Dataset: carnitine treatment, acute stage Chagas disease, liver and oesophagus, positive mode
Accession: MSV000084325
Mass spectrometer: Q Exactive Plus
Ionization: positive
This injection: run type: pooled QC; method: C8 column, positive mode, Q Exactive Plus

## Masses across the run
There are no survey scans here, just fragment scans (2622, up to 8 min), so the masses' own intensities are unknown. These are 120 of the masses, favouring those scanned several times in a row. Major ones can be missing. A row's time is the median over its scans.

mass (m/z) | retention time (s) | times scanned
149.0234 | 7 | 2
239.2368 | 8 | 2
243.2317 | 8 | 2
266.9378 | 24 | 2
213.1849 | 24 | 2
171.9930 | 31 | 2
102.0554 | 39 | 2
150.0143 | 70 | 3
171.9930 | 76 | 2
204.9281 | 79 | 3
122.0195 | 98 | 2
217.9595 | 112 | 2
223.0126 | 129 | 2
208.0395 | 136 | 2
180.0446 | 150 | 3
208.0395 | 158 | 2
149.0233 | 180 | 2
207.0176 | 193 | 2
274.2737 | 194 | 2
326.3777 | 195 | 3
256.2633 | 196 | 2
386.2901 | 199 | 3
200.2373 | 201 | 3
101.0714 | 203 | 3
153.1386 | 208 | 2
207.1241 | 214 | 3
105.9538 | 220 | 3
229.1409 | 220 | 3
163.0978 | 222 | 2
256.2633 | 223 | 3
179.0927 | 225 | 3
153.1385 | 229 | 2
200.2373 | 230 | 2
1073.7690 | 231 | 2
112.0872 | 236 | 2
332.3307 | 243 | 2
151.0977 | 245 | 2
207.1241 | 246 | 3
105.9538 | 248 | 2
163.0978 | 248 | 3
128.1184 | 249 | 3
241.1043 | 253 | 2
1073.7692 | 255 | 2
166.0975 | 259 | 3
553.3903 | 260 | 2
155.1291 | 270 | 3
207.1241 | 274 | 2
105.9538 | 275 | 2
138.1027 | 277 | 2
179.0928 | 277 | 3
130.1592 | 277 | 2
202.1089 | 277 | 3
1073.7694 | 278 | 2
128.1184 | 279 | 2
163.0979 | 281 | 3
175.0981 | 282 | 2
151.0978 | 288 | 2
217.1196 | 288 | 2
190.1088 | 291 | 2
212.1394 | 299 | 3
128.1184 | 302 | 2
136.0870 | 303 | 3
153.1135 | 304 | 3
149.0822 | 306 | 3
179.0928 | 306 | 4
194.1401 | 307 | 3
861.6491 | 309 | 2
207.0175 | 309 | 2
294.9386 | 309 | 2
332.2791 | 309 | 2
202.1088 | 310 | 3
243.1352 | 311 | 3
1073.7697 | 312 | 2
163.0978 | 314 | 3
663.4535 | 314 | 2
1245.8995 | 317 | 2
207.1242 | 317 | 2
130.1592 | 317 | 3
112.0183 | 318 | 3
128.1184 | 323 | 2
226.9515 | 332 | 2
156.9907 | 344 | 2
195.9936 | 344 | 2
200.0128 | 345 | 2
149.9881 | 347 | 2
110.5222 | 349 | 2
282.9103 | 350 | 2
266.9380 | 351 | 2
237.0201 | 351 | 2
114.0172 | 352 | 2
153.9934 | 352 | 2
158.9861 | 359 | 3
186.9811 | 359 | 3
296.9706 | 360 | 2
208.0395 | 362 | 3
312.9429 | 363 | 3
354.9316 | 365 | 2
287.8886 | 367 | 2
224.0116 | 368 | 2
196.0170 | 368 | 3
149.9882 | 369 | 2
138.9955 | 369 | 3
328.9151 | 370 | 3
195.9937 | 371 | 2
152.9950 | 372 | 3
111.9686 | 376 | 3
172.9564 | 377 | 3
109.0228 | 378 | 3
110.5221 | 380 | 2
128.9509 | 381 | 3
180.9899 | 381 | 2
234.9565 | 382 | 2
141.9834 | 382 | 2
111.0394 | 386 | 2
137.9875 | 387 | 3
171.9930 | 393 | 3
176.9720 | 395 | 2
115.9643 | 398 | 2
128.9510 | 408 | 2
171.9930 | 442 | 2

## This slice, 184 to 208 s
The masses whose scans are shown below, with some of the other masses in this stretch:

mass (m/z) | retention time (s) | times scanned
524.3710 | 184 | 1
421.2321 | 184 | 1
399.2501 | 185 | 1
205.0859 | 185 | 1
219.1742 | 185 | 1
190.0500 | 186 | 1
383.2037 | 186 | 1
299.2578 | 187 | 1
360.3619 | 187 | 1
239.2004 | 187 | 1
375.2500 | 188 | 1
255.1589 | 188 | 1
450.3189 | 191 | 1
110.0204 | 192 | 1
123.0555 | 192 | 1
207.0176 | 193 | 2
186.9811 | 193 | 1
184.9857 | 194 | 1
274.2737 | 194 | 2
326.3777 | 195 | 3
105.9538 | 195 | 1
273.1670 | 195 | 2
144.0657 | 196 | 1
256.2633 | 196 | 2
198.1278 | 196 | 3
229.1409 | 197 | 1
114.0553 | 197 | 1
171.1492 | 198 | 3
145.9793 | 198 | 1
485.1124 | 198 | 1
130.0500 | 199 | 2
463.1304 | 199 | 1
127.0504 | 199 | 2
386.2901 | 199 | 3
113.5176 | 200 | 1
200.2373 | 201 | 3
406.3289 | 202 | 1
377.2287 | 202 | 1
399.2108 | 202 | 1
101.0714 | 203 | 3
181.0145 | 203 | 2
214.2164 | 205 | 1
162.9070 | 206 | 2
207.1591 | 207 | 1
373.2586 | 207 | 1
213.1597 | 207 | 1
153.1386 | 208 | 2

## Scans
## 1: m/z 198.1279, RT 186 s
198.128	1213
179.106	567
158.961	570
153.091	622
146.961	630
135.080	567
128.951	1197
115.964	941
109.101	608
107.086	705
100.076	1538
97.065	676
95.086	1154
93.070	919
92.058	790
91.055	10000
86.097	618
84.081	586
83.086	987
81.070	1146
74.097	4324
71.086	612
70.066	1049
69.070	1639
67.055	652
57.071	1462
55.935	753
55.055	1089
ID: Composition C14H16N+; not identified further. Confidence 1.00.
Peak assignments:
m/z 55.055 C4H7+
m/z 57.071 C4H9+
m/z 67.055 C5H7+
m/z 69.070 C5H9+
m/z 70.066 C4H8N+
m/z 71.086 C5H11+
m/z 81.070 C6H9+
m/z 83.086 C6H11+
m/z 84.081 C5H10N+
m/z 91.055 C7H7+
m/z 93.070 C7H9+
m/z 95.086 C7H11+
m/z 107.086 C8H11+ loss of C6H5N
m/z 109.101 C8H13+ loss of C6H3N
m/z 198.128 C14H16N+ precursor

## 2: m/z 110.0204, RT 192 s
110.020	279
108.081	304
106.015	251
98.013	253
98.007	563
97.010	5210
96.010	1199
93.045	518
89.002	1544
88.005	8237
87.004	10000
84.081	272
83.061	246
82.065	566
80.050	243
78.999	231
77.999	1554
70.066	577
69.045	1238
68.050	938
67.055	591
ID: Reads as inorganic or metal-containing ion. This scan alone may not settle the call. Confidence 0.89.

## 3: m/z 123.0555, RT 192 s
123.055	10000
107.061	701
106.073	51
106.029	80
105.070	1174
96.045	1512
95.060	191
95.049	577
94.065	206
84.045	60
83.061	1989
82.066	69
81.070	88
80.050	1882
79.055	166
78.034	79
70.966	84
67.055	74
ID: Tentatively Nicotinamide, NC(=O)c1cccnc1 or a related isomer (C6H6N2O, [M+H]+). Confidence 0.65. Likely class: Pyridines and derivatives.
Peak assignments:
m/z 80.050 C5H6N+ loss of HNCO
m/z 95.060 C5H7N2+ loss of CO
m/z 96.045 C5H6NO+ loss of HCN
m/z 106.029 C6H4NO+ loss of NH3
m/z 123.055 C6H7N2O+ precursor
Chance of each structure for C6H6N2O [M+H]+:
Nicotinamide, NC(=O)c1cccnc1: 43%
something else: 57%

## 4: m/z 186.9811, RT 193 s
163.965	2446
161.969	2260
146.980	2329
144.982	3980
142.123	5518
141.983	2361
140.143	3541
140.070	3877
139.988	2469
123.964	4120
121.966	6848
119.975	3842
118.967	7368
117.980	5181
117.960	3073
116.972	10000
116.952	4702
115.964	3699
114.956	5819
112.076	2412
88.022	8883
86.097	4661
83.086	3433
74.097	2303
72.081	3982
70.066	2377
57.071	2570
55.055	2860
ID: Unassigned.

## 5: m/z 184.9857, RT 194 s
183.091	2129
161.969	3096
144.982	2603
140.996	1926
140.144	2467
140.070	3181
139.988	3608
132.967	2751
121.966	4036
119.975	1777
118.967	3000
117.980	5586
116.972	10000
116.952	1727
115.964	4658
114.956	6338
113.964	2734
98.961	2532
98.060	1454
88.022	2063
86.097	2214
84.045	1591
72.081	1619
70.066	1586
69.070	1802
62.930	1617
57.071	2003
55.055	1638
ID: Losses from the precursor: CO2 to 140.996.

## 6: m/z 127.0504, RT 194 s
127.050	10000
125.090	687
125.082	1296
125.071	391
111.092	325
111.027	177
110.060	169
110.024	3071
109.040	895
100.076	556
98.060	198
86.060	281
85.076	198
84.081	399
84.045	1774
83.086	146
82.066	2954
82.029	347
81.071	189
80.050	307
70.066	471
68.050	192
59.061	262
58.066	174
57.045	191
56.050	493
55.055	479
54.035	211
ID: Likely formula C5H6N2O2 ([M+H]+, ion C5H7N2O2+).

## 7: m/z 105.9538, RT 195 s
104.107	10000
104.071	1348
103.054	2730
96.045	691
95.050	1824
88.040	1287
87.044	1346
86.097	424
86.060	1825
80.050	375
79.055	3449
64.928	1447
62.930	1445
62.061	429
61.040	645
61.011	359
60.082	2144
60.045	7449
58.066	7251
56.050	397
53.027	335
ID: No annotation.

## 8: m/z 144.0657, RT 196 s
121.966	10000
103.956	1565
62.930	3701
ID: Ion formula probably C6H10NO3+. This ion alone may not settle the call. Much of the strong signal is not assigned to this ion.

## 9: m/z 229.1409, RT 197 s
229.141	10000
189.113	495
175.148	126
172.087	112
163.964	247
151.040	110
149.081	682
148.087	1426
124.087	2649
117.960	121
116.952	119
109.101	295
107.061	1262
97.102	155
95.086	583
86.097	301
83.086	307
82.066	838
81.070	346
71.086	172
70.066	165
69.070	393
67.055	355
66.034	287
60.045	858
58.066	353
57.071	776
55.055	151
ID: By mass alone: 148.087 C8H10N3+, 124.087 C6H10N3+, 107.061 C6H7N2+, 86.097 C5H12N+, 82.066 C5H8N+, 71.086 C5H11+, 57.071 C4H9+. Candidate ion formulas, none certain: C8H17N6O2+ 0.20.

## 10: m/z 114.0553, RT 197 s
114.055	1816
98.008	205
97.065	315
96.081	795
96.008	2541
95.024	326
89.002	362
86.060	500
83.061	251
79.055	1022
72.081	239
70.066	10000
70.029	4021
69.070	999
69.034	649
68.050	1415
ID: Likely formula C5H7NO2 ([M+H]+, ion C5H8NO2+). Confidence 0.81.
Peak assignments:
m/z 68.050 C4H6N+ loss of CH2O2
m/z 69.034 C4H5O+ loss of CH3NO
m/z 70.029 C3H4NO+ loss of C2H4O
m/z 70.066 C4H8N+ loss of CO2
m/z 86.060 C4H8NO+ loss of CO
m/z 114.055 C5H8NO2+ precursor

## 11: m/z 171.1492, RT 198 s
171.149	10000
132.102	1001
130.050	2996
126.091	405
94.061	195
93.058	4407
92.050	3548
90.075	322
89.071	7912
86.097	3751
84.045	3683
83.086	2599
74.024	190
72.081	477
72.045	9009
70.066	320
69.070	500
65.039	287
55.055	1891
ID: Likely formula C9H18N2O ([M+H]+, ion C9H19N2O+). Confidence 0.89.
Peak assignments:
m/z 55.055 C4H7+
m/z 69.070 C5H9+
m/z 72.045 C3H6NO+ loss of C6H13N
m/z 72.081 C4H10N+ loss of C5H9NO
m/z 83.086 C6H11+ loss of C3H8N2O
m/z 84.045 C4H6NO+ loss of C5H13N
m/z 86.097 C5H12N+ loss of C4H7NO
m/z 89.071 C3H9N2O+ loss of C6H10
m/z 92.050 C6H6N+
m/z 93.058 C6H7N+•
m/z 126.091 C7H12NO+ loss of C2H7N
m/z 171.149 C9H19N2O+ precursor
Chance of each structure for C9H18N2O [M+H]+:
3-Cyclohexyl-1,1-dimethylurea, CN(C)C(=O)NC1CCCCC1: 35%
something else: 65%

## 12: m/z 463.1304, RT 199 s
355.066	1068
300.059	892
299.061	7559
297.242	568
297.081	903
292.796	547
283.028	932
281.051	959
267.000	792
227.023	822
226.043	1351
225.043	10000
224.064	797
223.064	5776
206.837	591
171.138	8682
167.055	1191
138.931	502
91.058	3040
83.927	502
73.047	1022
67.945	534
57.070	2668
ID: Reads as siloxane background ion. Confidence 0.99.

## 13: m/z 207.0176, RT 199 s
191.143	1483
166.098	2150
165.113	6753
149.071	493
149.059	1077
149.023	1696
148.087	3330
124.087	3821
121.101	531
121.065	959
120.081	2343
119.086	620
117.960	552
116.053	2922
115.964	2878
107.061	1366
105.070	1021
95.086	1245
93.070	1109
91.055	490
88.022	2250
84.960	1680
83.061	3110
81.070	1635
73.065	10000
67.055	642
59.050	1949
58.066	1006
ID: By mass alone: 83.061 C4H7N2+, 59.050 C3H7O+, 58.066 C3H8N+.

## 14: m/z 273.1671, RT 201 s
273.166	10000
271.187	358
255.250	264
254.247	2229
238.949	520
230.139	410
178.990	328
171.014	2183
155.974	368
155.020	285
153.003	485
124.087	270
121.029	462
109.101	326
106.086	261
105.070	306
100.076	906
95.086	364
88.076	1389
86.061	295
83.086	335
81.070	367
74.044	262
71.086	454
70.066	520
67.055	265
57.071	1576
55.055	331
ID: By mass alone: 124.087 C6H10N3+, 109.101 C8H13+, 106.086 C4H12NO2+, 105.070 C8H9+, 100.076 C5H10NO+, 95.086 C7H11+, 88.076 C4H10NO+, 83.086 C6H11+, 81.070 C6H9+, 71.086 C5H11+, 70.066 C4H8N+, 67.055 C5H7+, 57.071 C4H9+, 55.055 C4H7+. Commonly read as 70.066 (proline immonium), though other structures fit.

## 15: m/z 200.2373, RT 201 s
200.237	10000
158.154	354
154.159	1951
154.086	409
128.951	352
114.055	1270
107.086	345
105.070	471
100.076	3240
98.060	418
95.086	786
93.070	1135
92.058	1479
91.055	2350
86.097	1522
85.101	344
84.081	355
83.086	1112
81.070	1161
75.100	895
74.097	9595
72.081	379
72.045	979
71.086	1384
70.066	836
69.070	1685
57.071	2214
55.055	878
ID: Ion formula probably C13H30N+. Confidence 0.81.
Peak assignments:
m/z 55.055 C4H7+
m/z 57.071 C4H9+
m/z 69.070 C5H9+
m/z 71.086 C5H11+
m/z 74.097 C4H12N+
m/z 83.086 C6H11+
m/z 86.097 C5H12N+
m/z 200.237 C13H30N+ precursor

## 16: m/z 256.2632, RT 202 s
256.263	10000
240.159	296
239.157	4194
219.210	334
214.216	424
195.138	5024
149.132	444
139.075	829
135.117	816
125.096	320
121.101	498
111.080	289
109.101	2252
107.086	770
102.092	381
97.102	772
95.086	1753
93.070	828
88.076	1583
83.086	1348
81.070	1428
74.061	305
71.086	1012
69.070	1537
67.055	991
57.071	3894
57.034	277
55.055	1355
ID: Composition C16H34NO+; not identified further. Confidence 1.00.
Peak assignments:
m/z 55.055 C4H7+
m/z 57.034 C3H5O+
m/z 57.071 C4H9+
m/z 67.055 C5H7+
m/z 69.070 C5H9+
m/z 71.086 C5H11+
m/z 74.061 C3H8NO+
m/z 81.070 C6H9+
m/z 83.086 C6H11+
m/z 88.076 C4H10NO+
m/z 93.070 C7H9+
m/z 95.086 C7H11+
m/z 97.102 C7H13+
m/z 102.092 C5H12NO+
m/z 107.086 C8H11+
m/z 109.101 C8H13+
m/z 111.080 C7H11O+
m/z 121.101 C9H13+
m/z 125.096 C8H13O+
m/z 135.117 C10H15+
m/z 214.216 C13H28NO+ loss of C3H6
m/z 256.263 C16H34NO+ precursor

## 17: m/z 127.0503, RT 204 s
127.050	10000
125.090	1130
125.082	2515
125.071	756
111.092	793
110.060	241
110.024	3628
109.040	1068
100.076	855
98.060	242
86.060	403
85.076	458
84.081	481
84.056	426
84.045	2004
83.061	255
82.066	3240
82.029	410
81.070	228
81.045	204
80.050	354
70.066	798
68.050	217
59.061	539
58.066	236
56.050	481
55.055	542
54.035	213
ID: Likely formula C5H6N2O2 ([M+H]+, ion C5H7N2O2+).

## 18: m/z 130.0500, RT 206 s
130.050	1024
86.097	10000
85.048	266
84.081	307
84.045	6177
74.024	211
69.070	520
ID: Composition C5H8NO3+; not identified further. Much of the strong signal is not assigned to this ion.

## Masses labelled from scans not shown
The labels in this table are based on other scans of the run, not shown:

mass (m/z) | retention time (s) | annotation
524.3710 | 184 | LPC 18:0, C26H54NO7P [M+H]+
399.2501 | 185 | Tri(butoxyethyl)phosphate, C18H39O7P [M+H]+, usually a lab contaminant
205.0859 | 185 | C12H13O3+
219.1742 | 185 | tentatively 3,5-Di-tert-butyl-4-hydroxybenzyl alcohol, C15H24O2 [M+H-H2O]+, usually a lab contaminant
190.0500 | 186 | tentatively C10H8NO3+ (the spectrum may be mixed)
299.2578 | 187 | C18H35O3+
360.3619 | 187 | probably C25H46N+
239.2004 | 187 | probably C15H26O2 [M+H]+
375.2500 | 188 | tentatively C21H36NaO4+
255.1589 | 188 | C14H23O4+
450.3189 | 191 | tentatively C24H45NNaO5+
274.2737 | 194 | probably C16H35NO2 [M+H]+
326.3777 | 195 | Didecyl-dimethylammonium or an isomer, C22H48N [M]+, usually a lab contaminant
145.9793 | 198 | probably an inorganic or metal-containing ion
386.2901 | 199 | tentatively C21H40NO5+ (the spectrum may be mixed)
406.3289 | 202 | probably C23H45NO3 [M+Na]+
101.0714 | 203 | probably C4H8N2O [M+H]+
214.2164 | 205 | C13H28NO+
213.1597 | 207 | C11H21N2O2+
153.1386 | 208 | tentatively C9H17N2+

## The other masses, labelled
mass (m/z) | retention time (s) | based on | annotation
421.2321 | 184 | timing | probably [M+Na]+ of the molecule that gives 399.2501 (Tri(butoxyethyl)phosphate), usually a lab contaminant
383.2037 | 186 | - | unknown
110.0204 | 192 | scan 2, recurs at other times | probably an inorganic or metal-containing ion (perhaps background, or a peak's tail)
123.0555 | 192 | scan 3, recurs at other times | tentatively Nicotinamide or an isomer, C6H6N2O [M+H]+ (perhaps background, or a peak's tail)
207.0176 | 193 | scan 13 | unknown
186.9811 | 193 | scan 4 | unknown
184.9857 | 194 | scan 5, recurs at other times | unknown (perhaps background, or a peak's tail)
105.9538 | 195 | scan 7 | unknown
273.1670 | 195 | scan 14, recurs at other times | unknown (perhaps background, or a peak's tail)
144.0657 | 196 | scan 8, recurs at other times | tentatively C6H10NO3+ (the spectrum may be mixed) (perhaps background, or a peak's tail)
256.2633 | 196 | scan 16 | C16H34NO+
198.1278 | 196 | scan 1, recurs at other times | C14H16N+ (perhaps background, or a peak's tail)
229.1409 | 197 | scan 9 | unknown
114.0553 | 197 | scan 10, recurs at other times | probably C5H7NO2 [M+H]+ (perhaps background, or a peak's tail)
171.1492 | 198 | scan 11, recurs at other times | probably C9H18N2O [M+H]+ (perhaps background, or a peak's tail)
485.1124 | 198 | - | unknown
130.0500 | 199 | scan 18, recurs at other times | probably C5H8NO3+ (the spectrum may be mixed) (perhaps background, or a peak's tail)
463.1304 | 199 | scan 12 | probably a siloxane background ion
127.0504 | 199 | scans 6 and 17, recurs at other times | probably C5H6N2O2 [M+H]+ (perhaps background, or a peak's tail)
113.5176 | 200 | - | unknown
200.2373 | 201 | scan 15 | tentatively C13H30N+
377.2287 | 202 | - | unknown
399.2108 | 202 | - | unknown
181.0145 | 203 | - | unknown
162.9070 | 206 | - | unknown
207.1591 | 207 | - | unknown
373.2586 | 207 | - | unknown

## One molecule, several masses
- At 185 s, 2 masses probably come from one molecule, Tri(butoxyethyl)phosphate (C18H39O7P), usually a lab contaminant: 399.2501 [M+H]+ and 421.2321 [M+Na]+.